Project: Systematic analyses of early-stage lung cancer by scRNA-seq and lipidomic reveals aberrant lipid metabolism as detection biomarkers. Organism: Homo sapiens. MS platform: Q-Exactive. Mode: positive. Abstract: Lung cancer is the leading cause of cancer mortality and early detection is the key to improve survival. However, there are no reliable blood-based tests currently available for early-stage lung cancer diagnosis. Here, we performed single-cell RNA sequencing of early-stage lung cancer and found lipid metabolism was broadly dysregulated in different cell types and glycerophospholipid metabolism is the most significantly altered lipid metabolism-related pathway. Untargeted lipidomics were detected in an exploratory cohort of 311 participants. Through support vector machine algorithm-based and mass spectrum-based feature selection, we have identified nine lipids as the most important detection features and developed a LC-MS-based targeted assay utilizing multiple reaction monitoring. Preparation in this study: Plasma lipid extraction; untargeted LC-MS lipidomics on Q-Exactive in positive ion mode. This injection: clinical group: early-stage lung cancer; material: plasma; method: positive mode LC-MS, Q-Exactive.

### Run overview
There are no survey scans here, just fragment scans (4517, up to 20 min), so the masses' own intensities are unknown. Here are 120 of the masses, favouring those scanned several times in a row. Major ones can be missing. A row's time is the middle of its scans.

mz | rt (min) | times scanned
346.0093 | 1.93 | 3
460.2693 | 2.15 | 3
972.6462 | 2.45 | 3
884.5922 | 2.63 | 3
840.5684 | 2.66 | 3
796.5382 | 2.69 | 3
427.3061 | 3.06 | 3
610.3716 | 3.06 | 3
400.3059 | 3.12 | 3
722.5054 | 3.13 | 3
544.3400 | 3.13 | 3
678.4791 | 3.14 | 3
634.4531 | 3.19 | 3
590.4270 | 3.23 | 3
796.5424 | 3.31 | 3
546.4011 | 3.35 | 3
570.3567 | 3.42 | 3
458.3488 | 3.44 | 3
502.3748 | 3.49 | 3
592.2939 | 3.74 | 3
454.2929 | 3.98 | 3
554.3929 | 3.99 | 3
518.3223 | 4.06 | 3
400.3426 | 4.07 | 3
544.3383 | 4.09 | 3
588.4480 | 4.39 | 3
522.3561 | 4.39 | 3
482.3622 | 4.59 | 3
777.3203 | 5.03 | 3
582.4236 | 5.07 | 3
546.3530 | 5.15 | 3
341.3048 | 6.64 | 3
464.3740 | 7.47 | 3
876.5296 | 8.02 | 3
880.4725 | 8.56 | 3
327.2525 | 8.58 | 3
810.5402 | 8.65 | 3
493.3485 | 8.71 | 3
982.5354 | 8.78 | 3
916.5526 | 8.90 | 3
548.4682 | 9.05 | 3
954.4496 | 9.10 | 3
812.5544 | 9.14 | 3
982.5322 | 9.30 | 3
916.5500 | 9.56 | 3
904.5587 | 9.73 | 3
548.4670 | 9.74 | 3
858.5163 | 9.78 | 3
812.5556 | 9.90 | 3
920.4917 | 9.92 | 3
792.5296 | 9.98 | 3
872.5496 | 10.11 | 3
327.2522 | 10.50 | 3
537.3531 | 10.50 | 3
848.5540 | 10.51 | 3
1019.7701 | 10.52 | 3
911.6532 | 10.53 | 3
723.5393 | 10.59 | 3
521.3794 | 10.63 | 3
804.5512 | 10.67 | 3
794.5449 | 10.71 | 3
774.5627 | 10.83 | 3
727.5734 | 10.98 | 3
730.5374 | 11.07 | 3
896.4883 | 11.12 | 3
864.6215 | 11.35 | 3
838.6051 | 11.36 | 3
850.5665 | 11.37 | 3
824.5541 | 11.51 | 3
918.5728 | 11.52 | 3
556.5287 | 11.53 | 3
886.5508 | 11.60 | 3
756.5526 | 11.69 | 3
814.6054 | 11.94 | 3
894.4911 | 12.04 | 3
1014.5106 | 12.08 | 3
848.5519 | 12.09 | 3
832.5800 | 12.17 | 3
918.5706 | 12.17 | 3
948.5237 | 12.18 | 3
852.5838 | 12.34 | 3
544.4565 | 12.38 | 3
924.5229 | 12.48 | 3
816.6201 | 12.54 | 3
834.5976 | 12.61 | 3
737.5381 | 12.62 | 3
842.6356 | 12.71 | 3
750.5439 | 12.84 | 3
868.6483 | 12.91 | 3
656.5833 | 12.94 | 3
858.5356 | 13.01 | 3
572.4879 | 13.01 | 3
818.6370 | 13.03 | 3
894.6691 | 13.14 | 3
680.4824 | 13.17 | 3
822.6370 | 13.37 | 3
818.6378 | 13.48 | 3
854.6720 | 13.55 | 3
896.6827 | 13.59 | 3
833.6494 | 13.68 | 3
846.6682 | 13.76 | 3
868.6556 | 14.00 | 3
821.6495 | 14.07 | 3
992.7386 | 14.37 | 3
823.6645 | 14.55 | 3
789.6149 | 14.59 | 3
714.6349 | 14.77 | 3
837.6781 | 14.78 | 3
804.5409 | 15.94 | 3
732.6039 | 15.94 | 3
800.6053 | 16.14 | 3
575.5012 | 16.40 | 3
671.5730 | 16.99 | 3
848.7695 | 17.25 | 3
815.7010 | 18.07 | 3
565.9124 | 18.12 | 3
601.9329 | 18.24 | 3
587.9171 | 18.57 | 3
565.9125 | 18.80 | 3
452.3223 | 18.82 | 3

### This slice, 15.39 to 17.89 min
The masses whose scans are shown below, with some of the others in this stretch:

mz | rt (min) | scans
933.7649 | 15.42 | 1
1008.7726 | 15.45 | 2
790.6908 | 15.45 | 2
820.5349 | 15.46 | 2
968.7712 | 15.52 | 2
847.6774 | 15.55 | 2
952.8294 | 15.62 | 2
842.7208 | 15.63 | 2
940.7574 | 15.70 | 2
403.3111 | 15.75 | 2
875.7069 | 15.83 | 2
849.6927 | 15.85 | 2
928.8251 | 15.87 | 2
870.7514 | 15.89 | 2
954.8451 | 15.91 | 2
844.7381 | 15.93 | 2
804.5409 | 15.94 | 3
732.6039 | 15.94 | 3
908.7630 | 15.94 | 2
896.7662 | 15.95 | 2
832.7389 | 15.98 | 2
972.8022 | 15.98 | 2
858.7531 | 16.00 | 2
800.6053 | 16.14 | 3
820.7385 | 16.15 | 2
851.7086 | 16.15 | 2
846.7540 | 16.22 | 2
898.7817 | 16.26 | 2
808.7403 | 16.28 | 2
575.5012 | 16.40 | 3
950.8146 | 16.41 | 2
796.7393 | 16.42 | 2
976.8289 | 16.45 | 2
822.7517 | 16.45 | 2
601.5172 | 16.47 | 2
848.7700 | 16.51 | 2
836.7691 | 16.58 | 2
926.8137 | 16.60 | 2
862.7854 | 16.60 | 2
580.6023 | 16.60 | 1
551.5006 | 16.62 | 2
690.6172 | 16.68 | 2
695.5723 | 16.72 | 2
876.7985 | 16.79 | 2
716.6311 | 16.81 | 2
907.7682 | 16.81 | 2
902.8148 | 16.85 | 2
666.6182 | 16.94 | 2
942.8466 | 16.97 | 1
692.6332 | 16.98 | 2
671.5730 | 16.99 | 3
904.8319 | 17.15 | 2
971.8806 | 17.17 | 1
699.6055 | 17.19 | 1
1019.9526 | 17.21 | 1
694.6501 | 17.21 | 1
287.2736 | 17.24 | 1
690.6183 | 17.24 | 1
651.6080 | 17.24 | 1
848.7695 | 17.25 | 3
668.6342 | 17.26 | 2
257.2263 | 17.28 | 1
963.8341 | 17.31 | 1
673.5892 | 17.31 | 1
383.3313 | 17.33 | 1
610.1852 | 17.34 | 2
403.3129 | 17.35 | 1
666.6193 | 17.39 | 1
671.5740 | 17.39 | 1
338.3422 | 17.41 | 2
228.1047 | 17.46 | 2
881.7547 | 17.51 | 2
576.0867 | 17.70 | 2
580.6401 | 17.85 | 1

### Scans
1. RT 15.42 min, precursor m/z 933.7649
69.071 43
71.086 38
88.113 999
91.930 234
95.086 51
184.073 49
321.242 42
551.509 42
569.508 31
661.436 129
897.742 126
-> The ion is C59H101N2O6+. Another ion of the same compound would help confirm this.
Peaks: 69.071 C5H9+; 88.113 C5H14N+; 95.086 C7H11+; 551.509 C35H67O4+; 897.742 C59H97N2O4+

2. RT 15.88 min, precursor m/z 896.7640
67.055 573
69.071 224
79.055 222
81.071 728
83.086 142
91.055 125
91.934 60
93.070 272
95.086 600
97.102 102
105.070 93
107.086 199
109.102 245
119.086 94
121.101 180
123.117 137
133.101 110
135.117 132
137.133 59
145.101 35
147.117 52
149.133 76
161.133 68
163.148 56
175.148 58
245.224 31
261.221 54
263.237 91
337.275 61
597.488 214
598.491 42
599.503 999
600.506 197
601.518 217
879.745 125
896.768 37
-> Likely formula C57H98O6 ([M+NH4]+, ion C57H102NO6+). Class: Glycerolipids.
Peaks: 67.055 C5H7+; 69.071 C5H9+; 79.055 C6H7+; 81.071 C6H9+; 83.086 C6H11+; 91.055 C7H7+; 93.070 C7H9+; 95.086 C7H11+; 97.102 C7H13+; 105.070 C8H9+; 107.086 C8H11+; 109.102 C8H13+; 119.086 C9H11+; 121.101 C9H13+; 123.117 C9H15+; 133.101 C10H13+; 135.117 C10H15+; 137.133 C10H17+; 147.117 C11H15+; 149.133 C11H17+; 161.133 C12H17+; 163.148 C12H19+; 175.148 C13H19+; 261.221 C18H29O+; 263.237 C18H31O+; 337.275 C21H37O3+; 597.488 C39H65O4+; 599.503 C39H67O4+; 601.518 C39H69O4+; 879.745 C57H99O6+; 896.768 precursor

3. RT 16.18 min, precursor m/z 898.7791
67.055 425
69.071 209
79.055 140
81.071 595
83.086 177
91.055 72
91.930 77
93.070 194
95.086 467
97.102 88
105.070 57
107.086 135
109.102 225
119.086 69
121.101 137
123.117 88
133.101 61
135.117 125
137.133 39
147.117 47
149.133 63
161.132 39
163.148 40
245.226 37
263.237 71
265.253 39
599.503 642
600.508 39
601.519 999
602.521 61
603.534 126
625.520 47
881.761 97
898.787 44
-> Likely formula C57H100O6 ([M+NH4]+, ion C57H104NO6+).
Peaks: 67.055 C5H7+; 69.071 C5H9+; 79.055 C6H7+; 81.071 C6H9+; 83.086 C6H11+; 91.055 C7H7+; 93.070 C7H9+; 95.086 C7H11+; 97.102 C7H13+; 105.070 C8H9+; 107.086 C8H11+; 109.102 C8H13+; 119.086 C9H11+; 121.101 C9H13+; 123.117 C9H15+; 133.101 C10H13+; 135.117 C10H15+; 147.117 C11H15+; 149.133 C11H17+; 263.237 C18H31O+; 599.503 C39H67O4+; 601.519 C39H69O4+; 603.534 C39H71O4+; 625.520 C41H69O4+; 881.761 C57H101O6+; 898.787 precursor

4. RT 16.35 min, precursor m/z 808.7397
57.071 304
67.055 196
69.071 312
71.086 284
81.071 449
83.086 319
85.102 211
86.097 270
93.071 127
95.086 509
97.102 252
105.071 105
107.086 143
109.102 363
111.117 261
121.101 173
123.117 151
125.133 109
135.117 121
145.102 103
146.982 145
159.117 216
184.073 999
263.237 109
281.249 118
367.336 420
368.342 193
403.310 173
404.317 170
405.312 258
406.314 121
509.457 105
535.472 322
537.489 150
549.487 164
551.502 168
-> Precursor ion composition C50H98NO6+; no structure assigned.
Peaks: 57.071 C4H9+; 67.055 C5H7+; 69.071 C5H9+; 71.086 C5H11+; 81.071 C6H9+; 83.086 C6H11+; 85.102 C6H13+; 86.097 C5H12N+; 93.071 C7H9+; 95.086 C7H11+; 97.102 C7H13+; 105.071 C8H9+; 107.086 C8H11+; 109.102 C8H13+; 111.117 C8H15+; 121.101 C9H13+; 123.117 C9H15+; 125.133 C9H17+; 135.117 C10H15+; 145.102 C11H13+; 159.117 C12H15+; 263.237 C18H31O+; 281.249 C18H33O2+; 367.336 C27H43+; 404.317 C25H42NO3+; 509.457 C32H61O4+; 535.472 C34H63O4+; 537.489 C34H65O4+; 549.487 C35H65O4+; 551.502 C35H67O4+

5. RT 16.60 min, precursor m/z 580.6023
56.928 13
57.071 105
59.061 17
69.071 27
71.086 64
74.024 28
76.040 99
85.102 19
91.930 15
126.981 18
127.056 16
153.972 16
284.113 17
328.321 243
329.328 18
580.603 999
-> Best ion formula, uncertain: C38H78NO2+.
Peaks: 57.071 C4H9+; 69.071 C5H9+; 71.086 C5H11+; 74.024 C2H4NO2+; 76.040 C2H6NO2+; 85.102 C6H13+; 328.321 C20H42NO2+; 580.603 precursor

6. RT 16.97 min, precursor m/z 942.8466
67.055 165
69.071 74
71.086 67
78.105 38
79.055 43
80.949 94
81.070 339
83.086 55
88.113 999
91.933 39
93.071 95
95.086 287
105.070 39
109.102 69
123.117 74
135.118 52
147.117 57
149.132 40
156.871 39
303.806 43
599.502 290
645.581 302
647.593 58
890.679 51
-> The ion is C60H112NO6+.
Peaks: 67.055 C5H7+; 69.071 C5H9+; 71.086 C5H11+; 79.055 C6H7+; 81.070 C6H9+; 83.086 C6H11+; 93.071 C7H9+; 95.086 C7H11+; 109.102 C8H13+; 123.117 C9H15+; 135.118 C10H15+; 147.117 C11H15+; 599.502 C39H67O4+; 645.581 C42H77O4+

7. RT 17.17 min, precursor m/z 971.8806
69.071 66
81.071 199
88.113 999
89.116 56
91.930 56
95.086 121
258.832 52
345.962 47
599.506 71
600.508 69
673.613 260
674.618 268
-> Best ion formula, uncertain: C62H116NO6+. Class: Glycerolipids. The selected precursor is its M+1 isotope peak.

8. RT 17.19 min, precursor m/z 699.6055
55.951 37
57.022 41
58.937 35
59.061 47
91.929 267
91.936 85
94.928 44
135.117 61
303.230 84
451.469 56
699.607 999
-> Best ion formula, uncertain: C47H80NaO2+. This scan alone may not settle the call.

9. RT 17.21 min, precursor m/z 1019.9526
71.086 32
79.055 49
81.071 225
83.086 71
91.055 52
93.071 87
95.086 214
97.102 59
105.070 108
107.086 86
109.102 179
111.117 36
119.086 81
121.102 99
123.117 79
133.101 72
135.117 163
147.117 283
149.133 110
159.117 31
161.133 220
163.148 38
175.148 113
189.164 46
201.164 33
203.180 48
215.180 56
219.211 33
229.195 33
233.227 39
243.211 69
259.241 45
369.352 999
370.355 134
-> Low-mass fragments fit 109.102 C8H13+, 107.086 C8H11+, 105.070 C8H9+, 97.102 C7H13+, 95.086 C7H11+, 93.071 C7H9+, 91.055 C7H7+, 83.086 C6H11+, 81.071 C6H9+. Formula: undetermined. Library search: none.

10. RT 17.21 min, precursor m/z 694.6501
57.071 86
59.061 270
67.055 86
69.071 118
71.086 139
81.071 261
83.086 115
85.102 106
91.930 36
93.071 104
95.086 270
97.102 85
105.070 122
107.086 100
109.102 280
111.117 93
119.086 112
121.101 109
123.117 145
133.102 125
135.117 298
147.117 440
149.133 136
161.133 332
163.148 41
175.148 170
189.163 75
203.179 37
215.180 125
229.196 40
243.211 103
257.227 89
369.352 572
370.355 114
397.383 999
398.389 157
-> Level 3: CE 20:2 | C47H80O2 | [M+NH4]+.
Peaks: 57.071 C4H9+; 67.055 C5H7+; 69.071 C5H9+; 71.086 C5H11+; 81.071 C6H9+; 83.086 C6H11+; 85.102 C6H13+; 93.071 C7H9+; 95.086 C7H11+; 97.102 C7H13+; 105.070 C8H9+; 107.086 C8H11+; 109.102 C8H13+; 111.117 C8H15+; 119.086 C9H11+; 121.101 C9H13+; 123.117 C9H15+; 133.102 C10H13+; 135.117 C10H15+; 147.117 C11H15+; 149.133 C11H17+; 161.133 C12H17+; 163.148 C12H19+; 175.148 C13H19+; 189.163 C14H21+; 215.180 C16H23+; 243.211 C18H27+; 257.227 C19H29+; 369.352 C27H45+; 397.383 C29H49+

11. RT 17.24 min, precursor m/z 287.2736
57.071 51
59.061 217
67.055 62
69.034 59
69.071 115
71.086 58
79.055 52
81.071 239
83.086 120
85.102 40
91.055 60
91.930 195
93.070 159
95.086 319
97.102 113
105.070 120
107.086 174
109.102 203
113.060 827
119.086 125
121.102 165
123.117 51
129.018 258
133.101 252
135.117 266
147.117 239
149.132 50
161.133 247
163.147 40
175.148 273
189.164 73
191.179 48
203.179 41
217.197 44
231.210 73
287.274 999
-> The ion is C21H35+.
Peaks: 57.071 C4H9+; 67.055 C5H7+; 69.071 C5H9+; 71.086 C5H11+; 79.055 C6H7+; 81.071 C6H9+; 83.086 C6H11+; 85.102 C6H13+; 91.055 C7H7+; 93.070 C7H9+; 95.086 C7H11+; 97.102 C7H13+; 105.070 C8H9+; 107.086 C8H11+; 109.102 C8H13+; 119.086 C9H11+; 121.102 C9H13+; 123.117 C9H15+; 133.101 C10H13+; 135.117 C10H15+; 147.117 C11H15+; 149.132 C11H17+; 161.133 C12H17+; 163.147 C12H19+; 175.148 C13H19+; 189.164 C14H21+; 191.179 C14H23+; 203.179 C15H23+; 217.197 C16H25+; 231.210 C17H27+; 287.274 precursor

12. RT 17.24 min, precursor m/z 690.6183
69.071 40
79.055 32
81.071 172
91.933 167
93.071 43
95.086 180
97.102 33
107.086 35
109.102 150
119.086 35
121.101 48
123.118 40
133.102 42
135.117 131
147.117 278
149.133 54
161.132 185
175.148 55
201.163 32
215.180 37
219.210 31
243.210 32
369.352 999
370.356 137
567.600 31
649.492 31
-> Best ion formula, uncertain: C45H81NNaO2+. Another ion of the same compound would help confirm this.
Peaks: 81.071 C6H9+; 93.071 C7H9+; 95.086 C7H11+; 109.102 C8H13+; 121.101 C9H13+; 123.118 C9H15+; 133.102 C10H13+; 135.117 C10H15+; 147.117 C11H15+; 149.133 C11H17+

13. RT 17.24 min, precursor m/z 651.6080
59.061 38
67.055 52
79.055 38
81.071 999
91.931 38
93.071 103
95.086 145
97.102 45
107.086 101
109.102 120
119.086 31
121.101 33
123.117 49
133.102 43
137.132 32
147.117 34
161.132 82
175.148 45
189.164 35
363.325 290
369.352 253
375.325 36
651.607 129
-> Tentatively the lipid CE 18:1 (C45H78O2, [M+H]+).
Peaks: 67.055 C5H7+; 81.071 C6H9+; 93.071 C7H9+; 95.086 C7H11+; 97.102 C7H13+; 107.086 C8H11+; 109.102 C8H13+; 123.117 C9H15+; 133.102 C10H13+; 161.132 C12H17+; 175.148 C13H19+; 363.325 C24H43O2+; 369.352 C27H45+; 651.607 precursor

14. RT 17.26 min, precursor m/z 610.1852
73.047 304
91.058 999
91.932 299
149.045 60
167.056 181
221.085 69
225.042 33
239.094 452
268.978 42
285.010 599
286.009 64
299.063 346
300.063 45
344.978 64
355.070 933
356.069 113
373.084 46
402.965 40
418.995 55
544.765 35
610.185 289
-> Likely siloxane background ion.

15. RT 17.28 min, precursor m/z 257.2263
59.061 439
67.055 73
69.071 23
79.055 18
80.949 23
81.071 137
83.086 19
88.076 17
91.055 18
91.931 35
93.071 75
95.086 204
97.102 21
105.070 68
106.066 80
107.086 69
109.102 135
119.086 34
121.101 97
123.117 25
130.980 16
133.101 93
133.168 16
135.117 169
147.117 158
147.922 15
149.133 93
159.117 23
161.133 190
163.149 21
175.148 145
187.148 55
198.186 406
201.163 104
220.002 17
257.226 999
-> The ion is C19H29+.
Candidates, with the chance of each: CC12C=CCC1C1CC=C3CCCCC3(C)C1CC2 as [M+H]+ (21%); Androstenol, CC12C=CCC1C1CCC3CC(O)CCC3(C)C1CC2 as [M+H-H2O]+ (7%); Androstane-3,17-diol, CC12CCC3C(CCC4CC(O)CCC43C)C1CCC2O as [M+H-2H2O]+ (6%); CC12CCCC=C1CCC1C2CCC2(C)C(O)CCC12 as [M+H-H2O]+ (4%); not listed (62%)
Peaks: 67.055 C5H7+; 69.071 C5H9+; 79.055 C6H7+; 81.071 C6H9+; 83.086 C6H11+; 91.055 C7H7+; 93.071 C7H9+; 95.086 C7H11+; 97.102 C7H13+; 105.070 C8H9+; 107.086 C8H11+; 109.102 C8H13+; 119.086 C9H11+; 121.101 C9H13+; 123.117 C9H15+; 133.101 C10H13+; 135.117 C10H15+; 147.117 C11H15+; 149.133 C11H17+; 159.117 C12H15+; 161.133 C12H17+; 163.149 C12H19+; 175.148 C13H19+; 187.148 C14H19+; 201.163 C15H21+; 257.226 precursor

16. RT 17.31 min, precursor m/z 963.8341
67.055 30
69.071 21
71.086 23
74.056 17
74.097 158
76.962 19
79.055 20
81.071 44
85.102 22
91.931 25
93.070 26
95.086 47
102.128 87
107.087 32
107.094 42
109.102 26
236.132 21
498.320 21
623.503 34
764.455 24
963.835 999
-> Best ion formula, uncertain: C61H112NaO6+.

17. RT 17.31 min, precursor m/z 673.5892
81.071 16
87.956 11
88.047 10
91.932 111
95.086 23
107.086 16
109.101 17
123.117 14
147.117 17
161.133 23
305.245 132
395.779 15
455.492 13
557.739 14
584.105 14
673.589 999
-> Comes out with scan 13, and the two masses fit one molecule, C45H78O2, as [M+H]+ there and [M+Na]+ here. The ion is then C45H78NaO2+.
Peaks: 81.071 C6H9+; 95.086 C7H11+; 107.086 C8H11+; 109.101 C8H13+; 123.117 C9H15+; 161.133 C12H17+; 305.245 C18H34NaO2+; 673.589 precursor

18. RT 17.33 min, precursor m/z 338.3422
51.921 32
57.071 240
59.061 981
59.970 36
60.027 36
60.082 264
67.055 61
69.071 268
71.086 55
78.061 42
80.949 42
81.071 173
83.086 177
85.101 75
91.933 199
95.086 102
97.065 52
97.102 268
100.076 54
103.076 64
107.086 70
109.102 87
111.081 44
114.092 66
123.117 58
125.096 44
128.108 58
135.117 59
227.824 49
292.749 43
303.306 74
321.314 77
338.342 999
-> Likely formula C22H43NO ([M+H]+, ion C22H44NO+).
Peaks: 57.071 C4H9+; 60.082 C3H10N+; 67.055 C5H7+; 69.071 C5H9+; 71.086 C5H11+; 81.071 C6H9+; 83.086 C6H11+; 85.101 C6H13+; 95.086 C7H11+; 97.065 C6H9O+; 97.102 C7H13+; 100.076 C5H10NO+; 107.086 C8H11+; 109.102 C8H13+; 111.081 C7H11O+; 114.092 C6H12NO+; 123.117 C9H15+; 125.096 C8H13O+; 128.108 C7H14NO+; 135.117 C10H15+; 303.306 C22H39+; 321.314 C22H41O+; 338.342 precursor

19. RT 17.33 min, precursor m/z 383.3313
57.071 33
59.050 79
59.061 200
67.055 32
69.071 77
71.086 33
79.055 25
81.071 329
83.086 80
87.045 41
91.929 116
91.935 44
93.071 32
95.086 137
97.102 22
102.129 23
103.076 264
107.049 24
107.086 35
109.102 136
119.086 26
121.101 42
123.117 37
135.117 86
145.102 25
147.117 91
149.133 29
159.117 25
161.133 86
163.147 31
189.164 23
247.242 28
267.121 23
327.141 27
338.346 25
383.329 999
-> Best ion formula, uncertain: C27H43O+. This scan alone may not settle the call.
Peaks: 57.071 C4H9+; 59.050 C3H7O+; 67.055 C5H7+; 69.071 C5H9+; 71.086 C5H11+; 79.055 C6H7+; 81.071 C6H9+; 83.086 C6H11+; 93.071 C7H9+; 95.086 C7H11+; 97.102 C7H13+; 107.049 C7H7O+; 107.086 C8H11+; 109.102 C8H13+; 119.086 C9H11+; 121.101 C9H13+; 123.117 C9H15+; 135.117 C10H15+; 145.102 C11H13+; 147.117 C11H15+; 149.133 C11H17+; 159.117 C12H15+; 161.133 C12H17+; 163.147 C12H19+; 189.164 C14H21+; 247.242 C18H31+; 383.329 precursor

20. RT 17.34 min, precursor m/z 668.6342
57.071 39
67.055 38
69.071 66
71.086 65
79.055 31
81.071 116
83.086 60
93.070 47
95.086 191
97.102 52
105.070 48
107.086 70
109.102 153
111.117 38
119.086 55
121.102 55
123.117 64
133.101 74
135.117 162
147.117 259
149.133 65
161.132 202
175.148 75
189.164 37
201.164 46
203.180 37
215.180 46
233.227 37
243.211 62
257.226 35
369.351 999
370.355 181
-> Comes out with scan 13, and the two masses fit one molecule, C45H78O2, as [M+H]+ there and [M+NH4]+ here. Level 3: CE 18:1 | C45H78O2 | [M+NH4]+. The chain is known only by its carbons and double bonds.
Peaks: 69.071 C5H9+; 71.086 C5H11+; 81.071 C6H9+; 83.086 C6H11+; 93.070 C7H9+; 95.086 C7H11+; 97.102 C7H13+; 105.070 C8H9+; 107.086 C8H11+; 109.102 C8H13+; 119.086 C9H11+; 121.102 C9H13+; 123.117 C9H15+; 133.101 C10H13+; 135.117 C10H15+; 147.117 C11H15+; 149.133 C11H17+; 161.132 C12H17+; 175.148 C13H19+; 201.164 C15H21+; 215.180 C16H23+; 243.211 C18H27+; 369.351 C27H45+

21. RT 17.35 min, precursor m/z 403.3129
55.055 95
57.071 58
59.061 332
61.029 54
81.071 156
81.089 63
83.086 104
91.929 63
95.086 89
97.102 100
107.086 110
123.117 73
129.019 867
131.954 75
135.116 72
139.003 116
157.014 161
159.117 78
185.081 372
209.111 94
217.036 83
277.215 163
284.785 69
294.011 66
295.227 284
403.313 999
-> Low-mass fragments fit 97.102 C7H13+, 95.086 C7H11+, 83.086 C6H11+, 81.071 C6H9+, 61.029 C2H5O2+, 59.061 C2H7N2+, 57.071 C4H9+, 55.055 C4H7+. Formula: undetermined. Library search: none.

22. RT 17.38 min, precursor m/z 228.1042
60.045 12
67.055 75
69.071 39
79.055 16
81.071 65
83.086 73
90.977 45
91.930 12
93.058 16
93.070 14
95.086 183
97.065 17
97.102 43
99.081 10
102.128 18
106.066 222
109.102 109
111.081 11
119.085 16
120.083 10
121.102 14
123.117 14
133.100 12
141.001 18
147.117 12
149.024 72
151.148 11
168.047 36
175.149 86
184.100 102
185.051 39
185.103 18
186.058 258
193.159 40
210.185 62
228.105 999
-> Neutral losses: C3H6 to 186.058. Low-mass fragments fit 109.102 C8H13+, 106.066 C7H8N+, 102.128 C6H16N+, 97.102 C7H13+, 95.086 C7H11+, 93.070 C7H9+, 83.086 C6H11+, 81.071 C6H9+, 79.055 C6H7+, 69.071 C5H9+, 67.055 C5H7+. Formula candidates: C11H18NO2S+ 0.22. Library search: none.

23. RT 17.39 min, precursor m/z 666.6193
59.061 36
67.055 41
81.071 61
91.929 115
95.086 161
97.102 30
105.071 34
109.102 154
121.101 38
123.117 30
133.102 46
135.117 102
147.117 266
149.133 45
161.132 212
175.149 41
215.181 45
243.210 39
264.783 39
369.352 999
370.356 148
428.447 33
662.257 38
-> Lipid: CE 18:2 (C45H76O2, [M+NH4]+).
Peaks: 67.055 C5H7+; 81.071 C6H9+; 95.086 C7H11+; 109.102 C8H13+; 133.102 C10H13+; 135.117 C10H15+; 147.117 C11H15+; 149.133 C11H17+; 161.132 C12H17+; 175.149 C13H19+; 215.181 C16H23+; 369.352 C27H45+

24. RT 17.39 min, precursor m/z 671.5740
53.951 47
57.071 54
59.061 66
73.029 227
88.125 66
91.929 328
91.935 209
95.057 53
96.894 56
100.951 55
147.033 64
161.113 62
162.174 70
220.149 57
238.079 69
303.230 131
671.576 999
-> Appears at about the same time as scan 23, and together they fit one molecule, C45H76O2, as [M+NH4]+ there and [M+Na]+ here. So this ion is probably C45H76NaO2+.

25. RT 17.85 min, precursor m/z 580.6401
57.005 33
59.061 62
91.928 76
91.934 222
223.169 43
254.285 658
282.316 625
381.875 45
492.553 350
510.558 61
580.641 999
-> The ion is C39H82NO+.
Peaks: 254.285 C17H36N+; 282.316 C19H40N+; 492.553 C34H70N+; 510.558 C34H72NO+; 580.641 precursor

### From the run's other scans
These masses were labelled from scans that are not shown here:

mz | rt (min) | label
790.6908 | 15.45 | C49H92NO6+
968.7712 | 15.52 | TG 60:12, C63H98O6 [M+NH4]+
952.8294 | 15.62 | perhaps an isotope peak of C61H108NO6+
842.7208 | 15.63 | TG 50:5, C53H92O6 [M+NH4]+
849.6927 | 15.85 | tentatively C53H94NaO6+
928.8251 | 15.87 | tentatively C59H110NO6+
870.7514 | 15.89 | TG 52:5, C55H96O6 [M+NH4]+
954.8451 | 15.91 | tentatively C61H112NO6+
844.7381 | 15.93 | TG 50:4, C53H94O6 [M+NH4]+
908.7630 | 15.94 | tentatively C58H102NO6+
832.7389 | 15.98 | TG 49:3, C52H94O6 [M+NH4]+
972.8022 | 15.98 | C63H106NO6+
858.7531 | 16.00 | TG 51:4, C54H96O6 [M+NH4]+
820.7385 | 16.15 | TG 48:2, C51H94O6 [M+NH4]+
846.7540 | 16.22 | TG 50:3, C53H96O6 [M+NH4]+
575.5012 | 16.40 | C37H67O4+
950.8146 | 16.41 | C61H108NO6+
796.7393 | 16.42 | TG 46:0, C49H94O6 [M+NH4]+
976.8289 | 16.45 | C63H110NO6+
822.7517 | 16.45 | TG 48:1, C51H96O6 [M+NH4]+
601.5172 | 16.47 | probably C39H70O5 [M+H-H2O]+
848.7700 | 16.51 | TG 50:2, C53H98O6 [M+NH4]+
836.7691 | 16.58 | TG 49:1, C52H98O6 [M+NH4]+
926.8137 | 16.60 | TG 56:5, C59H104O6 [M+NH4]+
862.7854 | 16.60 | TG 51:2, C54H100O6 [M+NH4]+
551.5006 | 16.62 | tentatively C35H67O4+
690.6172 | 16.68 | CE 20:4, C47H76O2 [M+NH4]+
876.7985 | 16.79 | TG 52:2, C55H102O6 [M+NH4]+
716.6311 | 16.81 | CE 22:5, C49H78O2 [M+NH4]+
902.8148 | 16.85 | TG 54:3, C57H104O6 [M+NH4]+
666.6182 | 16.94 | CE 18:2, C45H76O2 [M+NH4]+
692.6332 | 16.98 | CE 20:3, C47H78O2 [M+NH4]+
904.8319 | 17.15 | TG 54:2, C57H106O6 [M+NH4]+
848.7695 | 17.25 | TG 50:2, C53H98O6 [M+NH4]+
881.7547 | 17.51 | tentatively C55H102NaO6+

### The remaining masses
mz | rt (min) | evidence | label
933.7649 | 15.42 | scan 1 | probably C59H101N2O6+
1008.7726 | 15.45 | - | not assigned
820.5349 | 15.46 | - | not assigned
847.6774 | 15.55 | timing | probably [M+Na]+ of the molecule that gives 842.7208 (TG 50:5)
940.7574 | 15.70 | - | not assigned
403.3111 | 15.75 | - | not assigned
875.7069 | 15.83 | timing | probably [M+Na]+ of the molecule that gives 870.7514 (TG 52:5)
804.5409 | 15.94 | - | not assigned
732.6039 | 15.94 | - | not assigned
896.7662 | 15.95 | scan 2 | probably C57H98O6 [M+NH4]+
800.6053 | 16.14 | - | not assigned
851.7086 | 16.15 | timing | probably [M+Na]+ of the molecule that gives 846.7540 (TG 50:3)
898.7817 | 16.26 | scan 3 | probably C57H100O6 [M+NH4]+
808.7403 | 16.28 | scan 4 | C50H98NO6+
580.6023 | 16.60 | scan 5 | tentatively C38H78NO2+
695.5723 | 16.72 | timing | probably [M+Na]+ of the molecule that gives 690.6172 (CE 20:4)
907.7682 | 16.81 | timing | probably [M+Na]+ of the molecule that gives 902.8148 (TG 54:3)
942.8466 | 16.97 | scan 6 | C60H112NO6+
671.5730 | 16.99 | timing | probably [M+Na]+ of the molecule that gives 666.6182 (CE 18:2)
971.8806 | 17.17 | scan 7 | perhaps an isotope peak of C62H116NO6+
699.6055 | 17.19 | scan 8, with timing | probably [M+Na]+ of the molecule that gives 694.6501 (CE 20:2)
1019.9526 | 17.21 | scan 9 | not assigned
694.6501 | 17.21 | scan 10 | CE 20:2, C47H80O2 [M+NH4]+
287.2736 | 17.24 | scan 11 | C21H35+
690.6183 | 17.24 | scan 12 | tentatively C45H81NNaO2+
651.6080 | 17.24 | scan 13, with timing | probably [M+H]+ of the molecule that gives 668.6342 (CE 18:1)
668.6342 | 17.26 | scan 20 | CE 18:1, C45H78O2 [M+NH4]+
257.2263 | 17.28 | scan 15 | C19H29+
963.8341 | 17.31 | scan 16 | tentatively C61H112NaO6+
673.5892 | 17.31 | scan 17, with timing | probably [M+Na]+ of the molecule that gives 668.6342 (CE 18:1)
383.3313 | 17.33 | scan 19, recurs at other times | tentatively C27H43O+ (perhaps background, or a peak's tail)
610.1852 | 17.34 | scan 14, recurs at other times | probably a siloxane background ion (perhaps background, or a peak's tail)
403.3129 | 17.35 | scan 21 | not assigned
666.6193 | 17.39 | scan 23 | CE 18:2, C45H76O2 [M+NH4]+
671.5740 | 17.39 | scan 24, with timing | probably [M+Na]+ of the molecule that gives 666.6193 (CE 18:2)
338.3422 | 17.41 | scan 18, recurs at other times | probably C22H43NO [M+H]+ (perhaps background, or a peak's tail)
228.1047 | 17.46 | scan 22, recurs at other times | not assigned (perhaps background, or a peak's tail)
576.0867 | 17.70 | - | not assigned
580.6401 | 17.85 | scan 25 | C39H82NO+

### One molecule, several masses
- At 15.63 min, 2 masses probably come from one molecule, TG 50:5 (C53H92O6): 842.7208 [M+NH4]+ and 847.6774 [M+Na]+.
- At 15.89 min, 2 masses probably come from one molecule, TG 52:5 (C55H96O6): 870.7514 [M+NH4]+ and 875.7069 [M+Na]+.
- At 16.22 min, 2 masses probably come from one molecule, TG 50:3 (C53H96O6): 846.7540 [M+NH4]+ and 851.7086 [M+Na]+.
- At 16.68 min, 2 masses probably come from one molecule, CE 20:4 (C47H76O2): 690.6172 [M+NH4]+ and 695.5723 [M+Na]+.
- At 16.85 min, 2 masses probably come from one molecule, TG 54:3 (C57H104O6): 902.8148 [M+NH4]+ and 907.7682 [M+Na]+.
- At 16.94 min, 2 masses probably come from one molecule, CE 18:2 (C45H76O2): 666.6182 [M+NH4]+ and 671.5730 [M+Na]+.
- At 17.21 min, 2 masses probably come from one molecule, CE 20:2 (C47H80O2): 694.6501 [M+NH4]+ and 699.6055 [M+Na]+.
- At 17.26 min, 3 masses probably come from one molecule, CE 18:1 (C45H78O2): 668.6342 [M+NH4]+, 651.6080 [M+H]+ and 673.5892 [M+Na]+.
- At 17.39 min, 2 masses probably come from one molecule, CE 18:2 (C45H76O2): 666.6193 [M+NH4]+ and 671.5740 [M+Na]+.